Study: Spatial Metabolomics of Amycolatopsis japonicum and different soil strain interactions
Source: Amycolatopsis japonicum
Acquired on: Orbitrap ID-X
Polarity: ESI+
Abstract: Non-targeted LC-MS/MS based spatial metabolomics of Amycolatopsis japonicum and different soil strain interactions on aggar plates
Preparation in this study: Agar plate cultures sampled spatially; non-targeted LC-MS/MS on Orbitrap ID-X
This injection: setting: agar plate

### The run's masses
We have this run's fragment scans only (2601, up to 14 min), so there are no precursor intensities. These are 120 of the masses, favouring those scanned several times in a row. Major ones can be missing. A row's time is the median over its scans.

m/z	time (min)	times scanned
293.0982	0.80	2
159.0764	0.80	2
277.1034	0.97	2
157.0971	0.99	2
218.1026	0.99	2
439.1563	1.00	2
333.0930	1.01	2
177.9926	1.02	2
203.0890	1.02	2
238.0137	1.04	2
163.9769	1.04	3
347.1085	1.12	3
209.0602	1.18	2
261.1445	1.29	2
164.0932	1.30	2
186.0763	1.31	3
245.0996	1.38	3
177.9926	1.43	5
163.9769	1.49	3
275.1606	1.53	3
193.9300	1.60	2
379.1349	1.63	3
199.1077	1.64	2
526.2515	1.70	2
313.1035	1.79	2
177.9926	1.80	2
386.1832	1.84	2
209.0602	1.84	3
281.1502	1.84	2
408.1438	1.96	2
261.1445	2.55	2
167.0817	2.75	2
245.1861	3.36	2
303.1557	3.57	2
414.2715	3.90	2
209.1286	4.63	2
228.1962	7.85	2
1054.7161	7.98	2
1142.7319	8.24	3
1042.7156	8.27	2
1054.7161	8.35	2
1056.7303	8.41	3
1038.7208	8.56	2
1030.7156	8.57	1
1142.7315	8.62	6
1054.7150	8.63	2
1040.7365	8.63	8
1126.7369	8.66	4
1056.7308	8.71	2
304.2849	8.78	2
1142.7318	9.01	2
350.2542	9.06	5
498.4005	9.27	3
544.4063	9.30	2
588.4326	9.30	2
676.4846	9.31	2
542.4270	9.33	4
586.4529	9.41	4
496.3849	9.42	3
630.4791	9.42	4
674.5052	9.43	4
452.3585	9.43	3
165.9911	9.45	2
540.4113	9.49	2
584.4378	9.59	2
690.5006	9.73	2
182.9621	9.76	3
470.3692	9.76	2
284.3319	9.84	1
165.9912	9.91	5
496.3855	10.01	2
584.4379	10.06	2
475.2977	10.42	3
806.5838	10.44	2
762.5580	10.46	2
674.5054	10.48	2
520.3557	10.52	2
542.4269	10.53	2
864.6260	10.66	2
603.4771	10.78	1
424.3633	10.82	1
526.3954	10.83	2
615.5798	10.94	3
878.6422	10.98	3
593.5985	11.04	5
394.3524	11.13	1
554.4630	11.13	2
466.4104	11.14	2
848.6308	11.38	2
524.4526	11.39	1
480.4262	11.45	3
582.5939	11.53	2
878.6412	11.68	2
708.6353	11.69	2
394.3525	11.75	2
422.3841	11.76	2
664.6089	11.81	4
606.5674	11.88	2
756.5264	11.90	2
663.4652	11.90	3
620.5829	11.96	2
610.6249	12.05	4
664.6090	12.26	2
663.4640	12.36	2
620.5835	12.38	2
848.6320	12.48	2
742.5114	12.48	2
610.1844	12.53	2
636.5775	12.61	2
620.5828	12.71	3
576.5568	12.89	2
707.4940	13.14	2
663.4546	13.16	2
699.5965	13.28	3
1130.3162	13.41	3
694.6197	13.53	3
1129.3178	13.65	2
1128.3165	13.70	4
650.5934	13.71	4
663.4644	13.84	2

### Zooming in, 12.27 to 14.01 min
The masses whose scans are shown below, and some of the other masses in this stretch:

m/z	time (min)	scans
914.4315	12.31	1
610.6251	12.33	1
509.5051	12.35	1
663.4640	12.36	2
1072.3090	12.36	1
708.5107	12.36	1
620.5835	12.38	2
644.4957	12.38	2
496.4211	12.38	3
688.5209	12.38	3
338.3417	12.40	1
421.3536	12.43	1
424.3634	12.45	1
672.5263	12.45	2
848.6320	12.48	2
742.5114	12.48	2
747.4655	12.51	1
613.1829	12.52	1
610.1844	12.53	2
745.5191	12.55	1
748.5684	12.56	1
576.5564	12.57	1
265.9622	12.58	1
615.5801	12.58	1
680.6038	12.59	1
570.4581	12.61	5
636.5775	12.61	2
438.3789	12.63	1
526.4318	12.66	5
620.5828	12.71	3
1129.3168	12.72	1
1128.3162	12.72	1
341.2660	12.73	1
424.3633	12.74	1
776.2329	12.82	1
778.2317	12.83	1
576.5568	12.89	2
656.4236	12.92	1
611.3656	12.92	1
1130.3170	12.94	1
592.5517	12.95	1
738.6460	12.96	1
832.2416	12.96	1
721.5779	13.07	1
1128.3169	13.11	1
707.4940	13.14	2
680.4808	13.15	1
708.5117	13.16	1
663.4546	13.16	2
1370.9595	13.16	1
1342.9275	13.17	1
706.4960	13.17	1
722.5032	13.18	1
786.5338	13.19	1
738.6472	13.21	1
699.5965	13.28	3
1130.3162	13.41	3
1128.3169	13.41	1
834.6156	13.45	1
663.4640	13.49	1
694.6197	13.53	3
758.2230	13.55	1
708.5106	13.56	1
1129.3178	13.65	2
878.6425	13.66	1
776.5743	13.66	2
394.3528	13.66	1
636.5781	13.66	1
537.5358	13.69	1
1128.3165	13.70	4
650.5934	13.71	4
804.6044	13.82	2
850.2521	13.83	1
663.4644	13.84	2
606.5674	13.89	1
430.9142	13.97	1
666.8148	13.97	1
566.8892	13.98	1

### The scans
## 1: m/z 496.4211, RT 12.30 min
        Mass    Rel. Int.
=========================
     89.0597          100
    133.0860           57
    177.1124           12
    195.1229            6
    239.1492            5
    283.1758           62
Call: Ion C26H58NO7+, likely [M+NH4]+ of C26H54O7; structure open. (p = 0.92). Class: Organooxygen compounds.
Fragment ions:
239.1492 C10H23O6+
195.1229 C8H19O5+

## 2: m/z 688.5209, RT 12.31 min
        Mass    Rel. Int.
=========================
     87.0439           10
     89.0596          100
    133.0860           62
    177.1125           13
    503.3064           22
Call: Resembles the [M+NH4]+ spectrum of Polidocanol (CCCCCCCCCCCCOCCOCCOCCOCCOCCOCCOCCOCCOCCO, m/z 600.4681); the precursor differs by +C4H8O2. (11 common, 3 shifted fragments) Formula C34H70O12, [M+NH4]+. The formula is firmer than the structure.
Fragment ions:
503.3064 C22H47O12+
177.1125 C8H17O4+
89.0596 C4H9O2+
87.0439 C4H7O2+

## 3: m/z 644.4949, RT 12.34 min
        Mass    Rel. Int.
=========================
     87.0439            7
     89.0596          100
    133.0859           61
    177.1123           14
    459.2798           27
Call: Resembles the [M+NH4]+ spectrum of Polidocanol (CCCCCCCCCCCCOCCOCCOCCOCCOCCOCCOCCOCCOCCO, m/z 600.4681); the precursor differs by +C2H4O. (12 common, 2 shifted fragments) Ion C32H70NO11+, neutral C32H66O11. The scaffold is a hypothesis.
Fragment ions:
459.2798 C20H43O11+
177.1123 C8H17O4+
89.0596 C4H9O2+
87.0439 C4H7O2+

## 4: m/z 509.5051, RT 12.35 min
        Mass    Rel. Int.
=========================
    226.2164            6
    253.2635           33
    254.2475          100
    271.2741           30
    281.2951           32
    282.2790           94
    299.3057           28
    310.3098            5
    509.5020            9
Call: Ion C32H65N2O2+, likely [M+H]+ of C32H64N2O2; structure open. (p = 0.93). Class: Fatty Acyls.
Ranked candidates for C32H64N2O2 [M+H]+:
50% N-[2-(tetradecanoylamino)ethyl]hexadecanamide, CCCCCCCCCCCCCCCC(=O)NCCNC(=O)CCCCCCCCCCCCC
50% something else
Fragment ions:
509.5020 C32H65N2O2+ precursor
310.3098 C20H40NO+
299.3057 C18H39N2O+
282.2790 C18H36NO+
281.2951 C18H37N2+
271.2741 C16H35N2O+
254.2475 C16H32NO+
253.2635 C16H33N2+
226.2164 C14H28NO+

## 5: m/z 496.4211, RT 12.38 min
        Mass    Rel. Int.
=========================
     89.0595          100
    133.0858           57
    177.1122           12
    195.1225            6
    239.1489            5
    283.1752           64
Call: Ion C26H58NO7+, likely [M+NH4]+ of C26H54O7; structure open. (p = 0.92). Class: Organooxygen compounds.
Fragment ions:
283.1752 C12H27O7+
239.1489 C10H23O6+
195.1225 C8H19O5+

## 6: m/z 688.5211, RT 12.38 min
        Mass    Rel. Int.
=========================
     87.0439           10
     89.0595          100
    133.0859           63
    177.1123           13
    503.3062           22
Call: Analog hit: Polidocanol | CCCCCCCCCCCCOCCOCCOCCOCCOCCOCCOCCOCCOCCO | [M+NH4]+ | delta +88.0524 | +C4H8O2. 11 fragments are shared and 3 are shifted. That gives C34H70O12 ([M+NH4]+). The link is tentative.
Fragment ions:
503.3062 C22H47O12+
177.1123 C8H17O4+
89.0595 C4H9O2+
87.0439 C4H7O2+

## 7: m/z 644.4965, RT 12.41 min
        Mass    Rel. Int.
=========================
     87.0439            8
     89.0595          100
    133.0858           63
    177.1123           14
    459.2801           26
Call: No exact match. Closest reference: Polidocanol, CCCCCCCCCCCCOCCOCCOCCOCCOCCOCCOCCOCCOCCO ([M+NH4]+ 600.4681), shifted by +44.0262 (+C2H4O). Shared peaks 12, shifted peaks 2. Ion C32H70NO11+, neutral C32H66O11. The formula is firmer than the structure.
Fragment ions:
459.2801 C20H43O11+
177.1123 C8H17O4+
89.0595 C4H9O2+
87.0439 C4H7O2+

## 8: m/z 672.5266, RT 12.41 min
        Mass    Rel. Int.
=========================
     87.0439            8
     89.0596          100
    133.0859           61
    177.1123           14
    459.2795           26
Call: Ion C34H74NO11+, likely [M+NH4]+ of C34H70O11; structure open. (p = 0.93). Class: Organooxygen compounds.
Ranked candidates for C34H70O11 [M+NH4]+:
28% CCCCCCCCCCCCCCOCCOCCOCCOCCOCCOCCOCCOCCOCCOCCO
5% CCCCCCCCCCCCC(C)OCCOCCOCCOCCOCCOCCOCCOCCOCCOCCO (in silico)
67% something else
Fragment ions:
459.2795 C20H43O11+
177.1123 C8H17O4+
89.0596 C4H9O2+
87.0439 C4H7O2+

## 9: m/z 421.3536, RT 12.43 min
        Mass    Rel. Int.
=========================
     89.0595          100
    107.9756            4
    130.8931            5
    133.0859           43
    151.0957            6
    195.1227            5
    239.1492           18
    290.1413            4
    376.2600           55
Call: Ion C23H49O6+, likely [M+H]+ of C23H48O6; structure open. (p = 0.95). Class: Organooxygen compounds.
Ranked candidates for C23H48O6 [M+H]+:
16% 2-[2-[2-[2-(2-tridecoxyethoxy)ethoxy]ethoxy]ethoxy]ethanol, CCCCCCCCCCCCCOCCOCCOCCOCCOCCO
8% CCCCCCCCCCCC(C)OCCOCCOCCOCCOCCO (in silico)
76% something else
Fragment ions:
239.1492 C10H23O6+
195.1227 C8H19O5+
151.0957 C6H15O4+

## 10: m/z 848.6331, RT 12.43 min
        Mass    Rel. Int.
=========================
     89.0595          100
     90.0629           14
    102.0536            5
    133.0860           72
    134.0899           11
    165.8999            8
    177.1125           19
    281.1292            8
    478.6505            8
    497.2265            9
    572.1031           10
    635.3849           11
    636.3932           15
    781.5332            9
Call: Fragments with one fitting formula: 89.0595 C4H9O2+. Formula: undetermined. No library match.

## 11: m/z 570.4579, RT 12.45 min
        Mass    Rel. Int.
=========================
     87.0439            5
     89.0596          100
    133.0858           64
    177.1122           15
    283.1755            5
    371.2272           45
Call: Ion C29H64NO9+, likely [M+NH4]+ of C29H60O9; structure open. (p = 0.96). Class: Organooxygen compounds.
Ranked candidates for C29H60O9 [M+NH4]+:
26% CCCCCCCCCCCC(C)OCCOCCOCCOCCOCCOCCOCCOCCO
14% CCCCCCCCCCCCCOCCOCCOCCOCCOCCOCCOCCOCCO
4% CCCCCCCCCCC(CC)OCCOCCOCCOCCOCCOCCOCCOCCO (in silico)
3% CCCCCCC(CCCCCC)OCCOCCOCCOCCOCCOCCOCCOCCO (in silico)
53% something else
Fragment ions:
371.2272 C16H35O9+
283.1755 C12H27O7+
177.1122 C8H17O4+
89.0596 C4H9O2+
87.0439 C4H7O2+

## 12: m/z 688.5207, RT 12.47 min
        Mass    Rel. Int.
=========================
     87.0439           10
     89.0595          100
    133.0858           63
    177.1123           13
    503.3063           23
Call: Ion C34H74NO12+, likely [M+NH4]+ of C34H70O12; structure open. (p = 0.89). Class: Organooxygen compounds.
Ranked candidates for C34H70O12 [M+NH4]+:
36% CCCCCCCCCCCCOCCOCCOCCOCCOCCOCCOCCOCCOCCOCCOCCO
4% CCCCCCCCCCC(C)OCCOCCOCCOCCOCCOCCOCCOCCOCCOCCOCCO (in silico)
60% something else
Fragment ions:
503.3063 C22H47O12+
177.1123 C8H17O4+
89.0595 C4H9O2+
87.0439 C4H7O2+

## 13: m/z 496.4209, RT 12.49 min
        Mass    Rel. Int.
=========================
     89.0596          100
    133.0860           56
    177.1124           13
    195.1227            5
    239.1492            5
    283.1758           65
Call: Ion C26H58NO7+, likely [M+NH4]+ of C26H54O7; structure open. (p = 0.92). Class: Organooxygen compounds.
Fragment ions:
239.1492 C10H23O6+
195.1227 C8H19O5+

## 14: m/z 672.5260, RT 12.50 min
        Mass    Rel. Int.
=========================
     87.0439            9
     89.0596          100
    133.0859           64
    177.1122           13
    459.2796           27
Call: Ion C34H74NO11+, likely [M+NH4]+ of C34H70O11; structure open. (p = 0.93). Class: Organooxygen compounds.
Ranked candidates for C34H70O11 [M+NH4]+:
28% CCCCCCCCCCCCCCOCCOCCOCCOCCOCCOCCOCCOCCOCCOCCO
5% CCCCCCCCCCCCC(C)OCCOCCOCCOCCOCCOCCOCCOCCOCCOCCO (in silico)
67% something else
Fragment ions:
459.2796 C20H43O11+
177.1122 C8H17O4+
89.0596 C4H9O2+
87.0439 C4H7O2+

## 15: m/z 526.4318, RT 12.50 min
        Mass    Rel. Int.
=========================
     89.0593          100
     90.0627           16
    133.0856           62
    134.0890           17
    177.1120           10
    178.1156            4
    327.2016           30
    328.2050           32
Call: Ion C27H60NO8+, likely [M+NH4]+ of C27H56O8; structure open. (p = 0.92). Class: Organooxygen compounds.
Ranked candidates for C27H56O8 [M+NH4]+:
18% CCCCCCCCCCCCCOCCOCCOCCOCCOCCOCCOCCO
6% CCCCCCCCCCCC(C)OCCOCCOCCOCCOCCOCCOCCO (in silico)
76% something else
Fragment ions:
327.2016 C14H31O8+

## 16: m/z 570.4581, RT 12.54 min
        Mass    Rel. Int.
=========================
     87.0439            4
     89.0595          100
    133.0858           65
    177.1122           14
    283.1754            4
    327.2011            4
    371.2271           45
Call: Ion C29H64NO9+, likely [M+NH4]+ of C29H60O9; structure open. (p = 0.96). Class: Organooxygen compounds.
Ranked candidates for C29H60O9 [M+NH4]+:
26% CCCCCCCCCCCC(C)OCCOCCOCCOCCOCCOCCOCCOCCO
14% CCCCCCCCCCCCCOCCOCCOCCOCCOCCOCCOCCOCCO
4% CCCCCCCCCCC(CC)OCCOCCOCCOCCOCCOCCOCCOCCO (in silico)
3% CCCCCCC(CCCCCC)OCCOCCOCCOCCOCCOCCOCCOCCO (in silico)
53% something else
Fragment ions:
371.2271 C16H35O9+
327.2011 C14H31O8+
283.1754 C12H27O7+
177.1122 C8H17O4+
89.0595 C4H9O2+
87.0439 C4H7O2+

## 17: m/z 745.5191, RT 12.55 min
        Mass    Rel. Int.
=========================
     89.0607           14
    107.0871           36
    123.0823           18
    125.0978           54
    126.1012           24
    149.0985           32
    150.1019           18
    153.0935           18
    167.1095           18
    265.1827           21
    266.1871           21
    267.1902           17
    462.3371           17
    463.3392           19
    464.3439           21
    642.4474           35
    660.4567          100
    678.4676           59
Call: Fragments with one fitting formula: 150.1019 C8H12N3+. Formula: undetermined. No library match.

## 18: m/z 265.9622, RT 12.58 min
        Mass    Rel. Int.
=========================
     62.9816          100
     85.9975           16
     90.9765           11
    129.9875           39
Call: Reads as inorganic or metal-containing ion. (p = 0.80)

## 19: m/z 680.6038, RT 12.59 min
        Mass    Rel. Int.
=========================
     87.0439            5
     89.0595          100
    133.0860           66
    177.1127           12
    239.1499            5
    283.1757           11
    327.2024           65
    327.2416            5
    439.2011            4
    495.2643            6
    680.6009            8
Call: Ion C38H82NO8+, likely [M+NH4]+ of C38H78O8; structure open. (p = 0.79).
Ranked candidates for C38H78O8 [M+NH4]+:
17% CCCCCCCCCCCCCCCCCCCCCCCCOCCOCCOCCOCCOCCOCCOCCO (in silico)
83% something else
Fragment ions:
680.6009 C38H82NO8+ precursor
283.1757 C12H27O7+
87.0439 C4H7O2+

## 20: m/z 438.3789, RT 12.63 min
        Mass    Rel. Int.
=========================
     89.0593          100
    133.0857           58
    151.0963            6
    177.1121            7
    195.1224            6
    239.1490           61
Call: Ion C23H52NO6+, likely [M+NH4]+ of C23H48O6; structure open. (p = 0.90). Class: Organooxygen compounds.
Ranked candidates for C23H48O6 [M+NH4]+:
13% 2-[2-[2-[2-(2-tridecoxyethoxy)ethoxy]ethoxy]ethoxy]ethanol, CCCCCCCCCCCCCOCCOCCOCCOCCOCCO
8% CCCCCCCCCCCC(C)OCCOCCOCCOCCOCCO (in silico)
3% CCCCCCCC(CCCCC)OCCOCCOCCOCCOCCO
76% something else
Fragment ions:
239.1490 C10H23O6+
195.1224 C8H19O5+
151.0963 C6H15O4+

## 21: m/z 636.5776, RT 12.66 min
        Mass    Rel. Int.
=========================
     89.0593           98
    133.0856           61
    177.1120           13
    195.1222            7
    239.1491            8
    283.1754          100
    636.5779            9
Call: Ion formula probably C36H78NO7+. (p = 0.68).
Ranked candidates for C36H74O7 [M+NH4]+:
9% CCCCCCCCCCCCOCCOCCOCCOCCOCCOCCOCCCCCCCCCCCC
8% CCCCCCCCCCCCCCCCCCCCCCCCOCCOCCOCCOCCOCCOCCO (in silico)
83% something else
Fragment ions:
636.5779 C36H78NO7+ precursor
283.1754 C12H27O7+
239.1491 C10H23O6+
195.1222 C8H19O5+

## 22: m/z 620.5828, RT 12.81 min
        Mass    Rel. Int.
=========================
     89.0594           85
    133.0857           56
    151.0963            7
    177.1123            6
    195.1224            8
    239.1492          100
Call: Fragments with one fitting formula: 151.0963 C6H15O4+, 89.0594 C4H9O2+. Formula: undetermined. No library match.

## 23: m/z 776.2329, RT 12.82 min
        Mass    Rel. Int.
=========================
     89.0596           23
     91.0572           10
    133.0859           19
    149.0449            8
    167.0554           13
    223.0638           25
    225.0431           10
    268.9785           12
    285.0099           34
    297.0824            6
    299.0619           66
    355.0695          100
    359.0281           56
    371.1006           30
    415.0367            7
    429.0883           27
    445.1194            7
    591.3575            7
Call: Reads as siloxane background ion. (p = 0.95)

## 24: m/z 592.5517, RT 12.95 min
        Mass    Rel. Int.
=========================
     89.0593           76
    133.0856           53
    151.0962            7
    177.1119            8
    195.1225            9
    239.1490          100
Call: Ion C34H74NO6+, likely [M+NH4]+ of C34H70O6; structure open. (p = 0.75).
Ranked candidates for C34H70O6 [M+NH4]+:
12% CCCCCCCCCCCCCCCCCCCCCCCCOCCOCCOCCOCCOCCO (in silico)
12% CCCCCCCCCCCCOCCOCCOCCOCCOCCOCCCCCCCCCCCC
76% something else
Fragment ions:
239.1490 C10H23O6+
195.1225 C8H19O5+
151.0962 C6H15O4+

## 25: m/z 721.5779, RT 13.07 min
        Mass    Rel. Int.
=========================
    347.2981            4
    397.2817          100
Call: Candidate ion formulas, none certain: C39H83N2O5P2+ 0.09. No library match.

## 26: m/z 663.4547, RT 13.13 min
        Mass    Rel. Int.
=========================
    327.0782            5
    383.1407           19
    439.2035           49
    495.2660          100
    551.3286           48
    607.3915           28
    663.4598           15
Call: [M+H]+ of Tris(2,4-di-tert-butylphenyl)phosphate (C42H63O4P); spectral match. CC(C)(C)c1ccc(OP(=O)(Oc2ccc(C(C)(C)C)cc2C(C)(C)C)Oc2ccc(C(C)(C)C)cc2C(C)(C)C)c(C(C)(C)C)c1 Stereochemistry is not determined. Belongs to Organic acids and derivatives / Organic phosphoric acids and derivatives.
Fragment ions:
663.4598 C42H64O4P+ precursor
607.3915 C38H56O4P+ loss of C4H8
551.3286 C34H48O4P+
495.2660 C30H40O4P+
439.2035 C26H32O4P+
383.1407 C22H24O4P+

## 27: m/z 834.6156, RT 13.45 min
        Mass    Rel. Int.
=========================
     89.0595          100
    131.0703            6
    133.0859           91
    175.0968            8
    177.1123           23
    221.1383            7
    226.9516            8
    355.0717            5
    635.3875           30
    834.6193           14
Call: Ion C41H88NO15+, likely [M+NH4]+ of C41H84O15; structure open. (p = 0.74). Class: Organooxygen compounds. This scan alone may not settle the call.
Ranked candidates for C41H84O15 [M+NH4]+:
35% CCCCCCCCCCCCCOCCOCCOCCOCCOCCOCCOCCOCCOCCOCCOCCOCCOCCOCCO
3% CC(C)CCCCCCCCCCOCCOCCOCCOCCOCCOCCOCCOCCOCCOCCOCCOCCOCCOCCO
62% something else
Fragment ions:
834.6193 C41H88NO15+ precursor
221.1383 C10H21O5+
177.1123 C8H17O4+
175.0968 C8H15O4+
131.0703 C6H11O3+
89.0595 C4H9O2+

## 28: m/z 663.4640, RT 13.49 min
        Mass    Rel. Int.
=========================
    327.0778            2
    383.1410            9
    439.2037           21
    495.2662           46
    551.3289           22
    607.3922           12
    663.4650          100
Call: Ion formula probably C33H68NaO11+. Another ion of the same compound would help confirm this. Some main peaks are unassigned, so the spectrum may be mixed.

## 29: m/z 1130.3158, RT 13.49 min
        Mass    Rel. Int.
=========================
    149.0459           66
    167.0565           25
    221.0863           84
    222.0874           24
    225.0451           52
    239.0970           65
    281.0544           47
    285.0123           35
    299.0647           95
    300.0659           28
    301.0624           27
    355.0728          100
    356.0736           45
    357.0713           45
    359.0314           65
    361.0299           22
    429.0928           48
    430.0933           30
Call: Fragments with one fitting formula: 167.0565 C6H7N4O2+, 149.0459 C6H5N4O+. Formula: undetermined. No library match.

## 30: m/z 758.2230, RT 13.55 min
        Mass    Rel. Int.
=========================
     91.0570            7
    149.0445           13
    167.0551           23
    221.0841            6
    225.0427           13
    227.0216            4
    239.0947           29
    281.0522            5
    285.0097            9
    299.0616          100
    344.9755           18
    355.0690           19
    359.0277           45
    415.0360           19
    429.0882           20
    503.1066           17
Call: Reads as siloxane background ion. (p = 0.95)

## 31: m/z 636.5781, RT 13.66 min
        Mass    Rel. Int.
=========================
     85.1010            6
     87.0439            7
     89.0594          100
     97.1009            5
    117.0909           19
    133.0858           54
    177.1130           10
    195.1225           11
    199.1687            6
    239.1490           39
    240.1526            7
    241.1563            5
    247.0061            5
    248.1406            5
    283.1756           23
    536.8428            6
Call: Ion formula probably C36H78NO7+. (p = 0.68).
Ranked candidates for C36H74O7 [M+NH4]+:
9% CCCCCCCCCCCCOCCOCCOCCOCCOCCOCCOCCCCCCCCCCCC
8% CCCCCCCCCCCCCCCCCCCCCCCCOCCOCCOCCOCCOCCOCCO (in silico)
83% something else
Fragment ions:
283.1756 C12H27O7+
239.1490 C10H23O6+
199.1687 C12H23O2+
195.1225 C8H19O5+
117.0909 C6H13O2+
97.1009 C7H13+
87.0439 C4H7O2+
85.1010 C6H13+

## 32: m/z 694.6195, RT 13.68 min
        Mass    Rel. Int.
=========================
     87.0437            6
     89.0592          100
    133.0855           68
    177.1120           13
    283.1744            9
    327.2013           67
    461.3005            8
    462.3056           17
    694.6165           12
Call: Fragments with one fitting formula: 89.0592 C4H9O2+, 87.0437 C4H7O2+. Formula: undetermined. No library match.

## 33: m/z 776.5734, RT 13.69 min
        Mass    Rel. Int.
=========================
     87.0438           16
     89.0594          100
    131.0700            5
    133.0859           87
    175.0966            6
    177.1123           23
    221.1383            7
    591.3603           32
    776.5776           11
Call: Ion formula probably C38H82NO14+. (p = 0.50). Class: Organooxygen compounds.
Ranked candidates for C38H78O14 [M+NH4]+:
42% CCCCCCCCCCCCOCCOCCOCCOCCOCCOCCOCCOCCOCCOCCOCCOCCOCCO
58% something else
Fragment ions:
776.5776 C38H82NO14+ precursor
221.1383 C10H21O5+
177.1123 C8H17O4+
175.0966 C8H15O4+
131.0700 C6H11O3+
89.0594 C4H9O2+
87.0438 C4H7O2+

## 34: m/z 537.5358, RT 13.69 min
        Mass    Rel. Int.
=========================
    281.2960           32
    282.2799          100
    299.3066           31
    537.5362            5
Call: Composition C34H69N2O2+; not identified further.

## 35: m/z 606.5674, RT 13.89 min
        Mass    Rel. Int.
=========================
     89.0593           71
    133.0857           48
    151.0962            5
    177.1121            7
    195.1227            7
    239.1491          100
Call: Ion formula probably C35H76NO6+. (p = 0.67).
Ranked candidates for C35H72O6 [M+NH4]+:
17% CCCCCCCCCCCCCCCCCCCCCCCCCOCCOCCOCCOCCOCCO (in silico)
83% something else
Fragment ions:
239.1491 C10H23O6+
195.1227 C8H19O5+
151.0962 C6H15O4+

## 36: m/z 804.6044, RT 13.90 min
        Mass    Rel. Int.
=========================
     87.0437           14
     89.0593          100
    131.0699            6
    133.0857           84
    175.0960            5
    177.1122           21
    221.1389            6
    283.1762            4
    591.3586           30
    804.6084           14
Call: Ion formula probably C40H86NO14+. (p = 0.50). Class: Organooxygen compounds.
Ranked candidates for C40H82O14 [M+NH4]+:
42% CCCCCCCCCCCCCCOCCOCCOCCOCCOCCOCCOCCOCCOCCOCCOCCOCCOCCO
58% something else
Fragment ions:
804.6084 C40H86NO14+ precursor
591.3586 C26H55O14+
221.1389 C10H21O5+
177.1122 C8H17O4+
175.0960 C8H15O4+
131.0699 C6H11O3+
89.0593 C4H9O2+
87.0437 C4H7O2+

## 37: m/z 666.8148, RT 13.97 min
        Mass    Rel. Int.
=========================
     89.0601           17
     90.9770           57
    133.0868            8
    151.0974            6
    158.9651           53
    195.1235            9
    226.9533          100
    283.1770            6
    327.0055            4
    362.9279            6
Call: Reads as inorganic or metal-containing ion. (p = 0.80)

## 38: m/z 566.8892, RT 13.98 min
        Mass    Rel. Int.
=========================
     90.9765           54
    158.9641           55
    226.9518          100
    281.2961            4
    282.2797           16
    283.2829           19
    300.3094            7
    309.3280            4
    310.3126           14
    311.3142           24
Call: Reads as salt cluster ion. (p = 0.82)

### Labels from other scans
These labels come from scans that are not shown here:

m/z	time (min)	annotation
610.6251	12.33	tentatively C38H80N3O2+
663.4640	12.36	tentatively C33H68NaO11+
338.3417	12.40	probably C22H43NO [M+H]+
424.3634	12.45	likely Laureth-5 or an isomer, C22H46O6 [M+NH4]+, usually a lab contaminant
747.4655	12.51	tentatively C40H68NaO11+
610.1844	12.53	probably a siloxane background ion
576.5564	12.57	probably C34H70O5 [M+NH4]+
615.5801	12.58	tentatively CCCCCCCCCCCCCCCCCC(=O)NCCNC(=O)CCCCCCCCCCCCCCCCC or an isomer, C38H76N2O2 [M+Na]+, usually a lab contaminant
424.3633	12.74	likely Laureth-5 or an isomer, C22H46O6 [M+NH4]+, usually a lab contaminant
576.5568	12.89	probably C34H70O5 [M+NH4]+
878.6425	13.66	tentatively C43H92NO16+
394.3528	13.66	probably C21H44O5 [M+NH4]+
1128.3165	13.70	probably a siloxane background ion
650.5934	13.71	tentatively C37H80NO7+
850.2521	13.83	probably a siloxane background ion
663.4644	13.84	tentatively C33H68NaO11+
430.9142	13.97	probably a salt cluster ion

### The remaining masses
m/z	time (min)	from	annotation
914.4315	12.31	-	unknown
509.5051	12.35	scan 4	probably C32H64N2O2 [M+H]+
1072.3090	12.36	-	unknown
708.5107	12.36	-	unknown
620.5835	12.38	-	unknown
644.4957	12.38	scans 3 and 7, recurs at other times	probably C32H66O11 [M+NH4]+ (perhaps background, or a peak's tail)
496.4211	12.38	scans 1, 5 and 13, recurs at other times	probably C26H54O7 [M+NH4]+ (perhaps background, or a peak's tail)
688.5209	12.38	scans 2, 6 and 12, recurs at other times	probably C34H70O12 [M+NH4]+ (perhaps background, or a peak's tail)
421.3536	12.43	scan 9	probably C23H48O6 [M+H]+
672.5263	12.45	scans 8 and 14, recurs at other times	probably C34H70O11 [M+NH4]+ (perhaps background, or a peak's tail)
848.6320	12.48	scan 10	unknown
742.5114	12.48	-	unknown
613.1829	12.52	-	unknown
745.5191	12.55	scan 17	unknown
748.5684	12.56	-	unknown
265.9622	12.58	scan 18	probably an inorganic or metal-containing ion
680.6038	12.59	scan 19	probably C38H78O8 [M+NH4]+
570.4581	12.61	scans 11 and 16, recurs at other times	probably C29H60O9 [M+NH4]+ (perhaps background, or a peak's tail)
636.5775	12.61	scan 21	tentatively C36H78NO7+
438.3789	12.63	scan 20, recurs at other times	probably C23H48O6 [M+NH4]+ (perhaps background, or a peak's tail)
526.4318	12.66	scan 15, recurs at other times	probably C27H56O8 [M+NH4]+ (perhaps background, or a peak's tail)
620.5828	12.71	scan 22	unknown
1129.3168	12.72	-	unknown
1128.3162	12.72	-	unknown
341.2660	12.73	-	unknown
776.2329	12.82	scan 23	probably a siloxane background ion
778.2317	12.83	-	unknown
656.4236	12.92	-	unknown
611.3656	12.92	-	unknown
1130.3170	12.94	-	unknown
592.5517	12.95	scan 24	probably C34H70O6 [M+NH4]+
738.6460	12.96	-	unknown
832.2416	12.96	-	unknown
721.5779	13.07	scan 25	unknown
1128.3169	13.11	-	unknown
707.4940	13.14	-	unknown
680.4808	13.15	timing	probably [M+NH4]+ of the molecule that gives 663.4546 (putatively Tris(2,4-di-tert-butylphenyl)phosphate), usually a lab contaminant
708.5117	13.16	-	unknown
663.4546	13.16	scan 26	putatively Tris(2,4-di-tert-butylphenyl)phosphate, C42H63O4P [M+H]+, usually a lab contaminant
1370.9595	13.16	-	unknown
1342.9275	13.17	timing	probably [2M+NH4]+ of the molecule that gives 663.4546 (putatively Tris(2,4-di-tert-butylphenyl)phosphate), usually a lab contaminant
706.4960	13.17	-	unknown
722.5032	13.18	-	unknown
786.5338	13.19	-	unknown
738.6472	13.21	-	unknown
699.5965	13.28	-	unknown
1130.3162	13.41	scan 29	unknown
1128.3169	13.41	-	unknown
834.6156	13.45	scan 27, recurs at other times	probably C41H84O15 [M+NH4]+ (perhaps background, or a peak's tail)
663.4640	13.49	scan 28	tentatively C33H68NaO11+ (the spectrum may be mixed)
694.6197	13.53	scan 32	unknown
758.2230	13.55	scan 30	probably a siloxane background ion
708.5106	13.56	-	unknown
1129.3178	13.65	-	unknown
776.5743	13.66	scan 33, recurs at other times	tentatively C38H82NO14+ (perhaps background, or a peak's tail)
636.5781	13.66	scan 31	tentatively C36H78NO7+
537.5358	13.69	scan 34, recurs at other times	probably C34H69N2O2+ (perhaps background, or a peak's tail)
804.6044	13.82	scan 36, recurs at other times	tentatively C40H86NO14+ (perhaps background, or a peak's tail)
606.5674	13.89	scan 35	tentatively C35H76NO6+
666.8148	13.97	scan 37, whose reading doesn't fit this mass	unknown
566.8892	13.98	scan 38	probably a salt cluster ion

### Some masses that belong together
- At 13.16 min, 3 masses probably come from one molecule, putatively Tris(2,4-di-tert-butylphenyl)phosphate (C42H63O4P), usually a lab contaminant: 663.4546 [M+H]+, 680.4808 [M+NH4]+ and 1342.9275 [2M+NH4]+.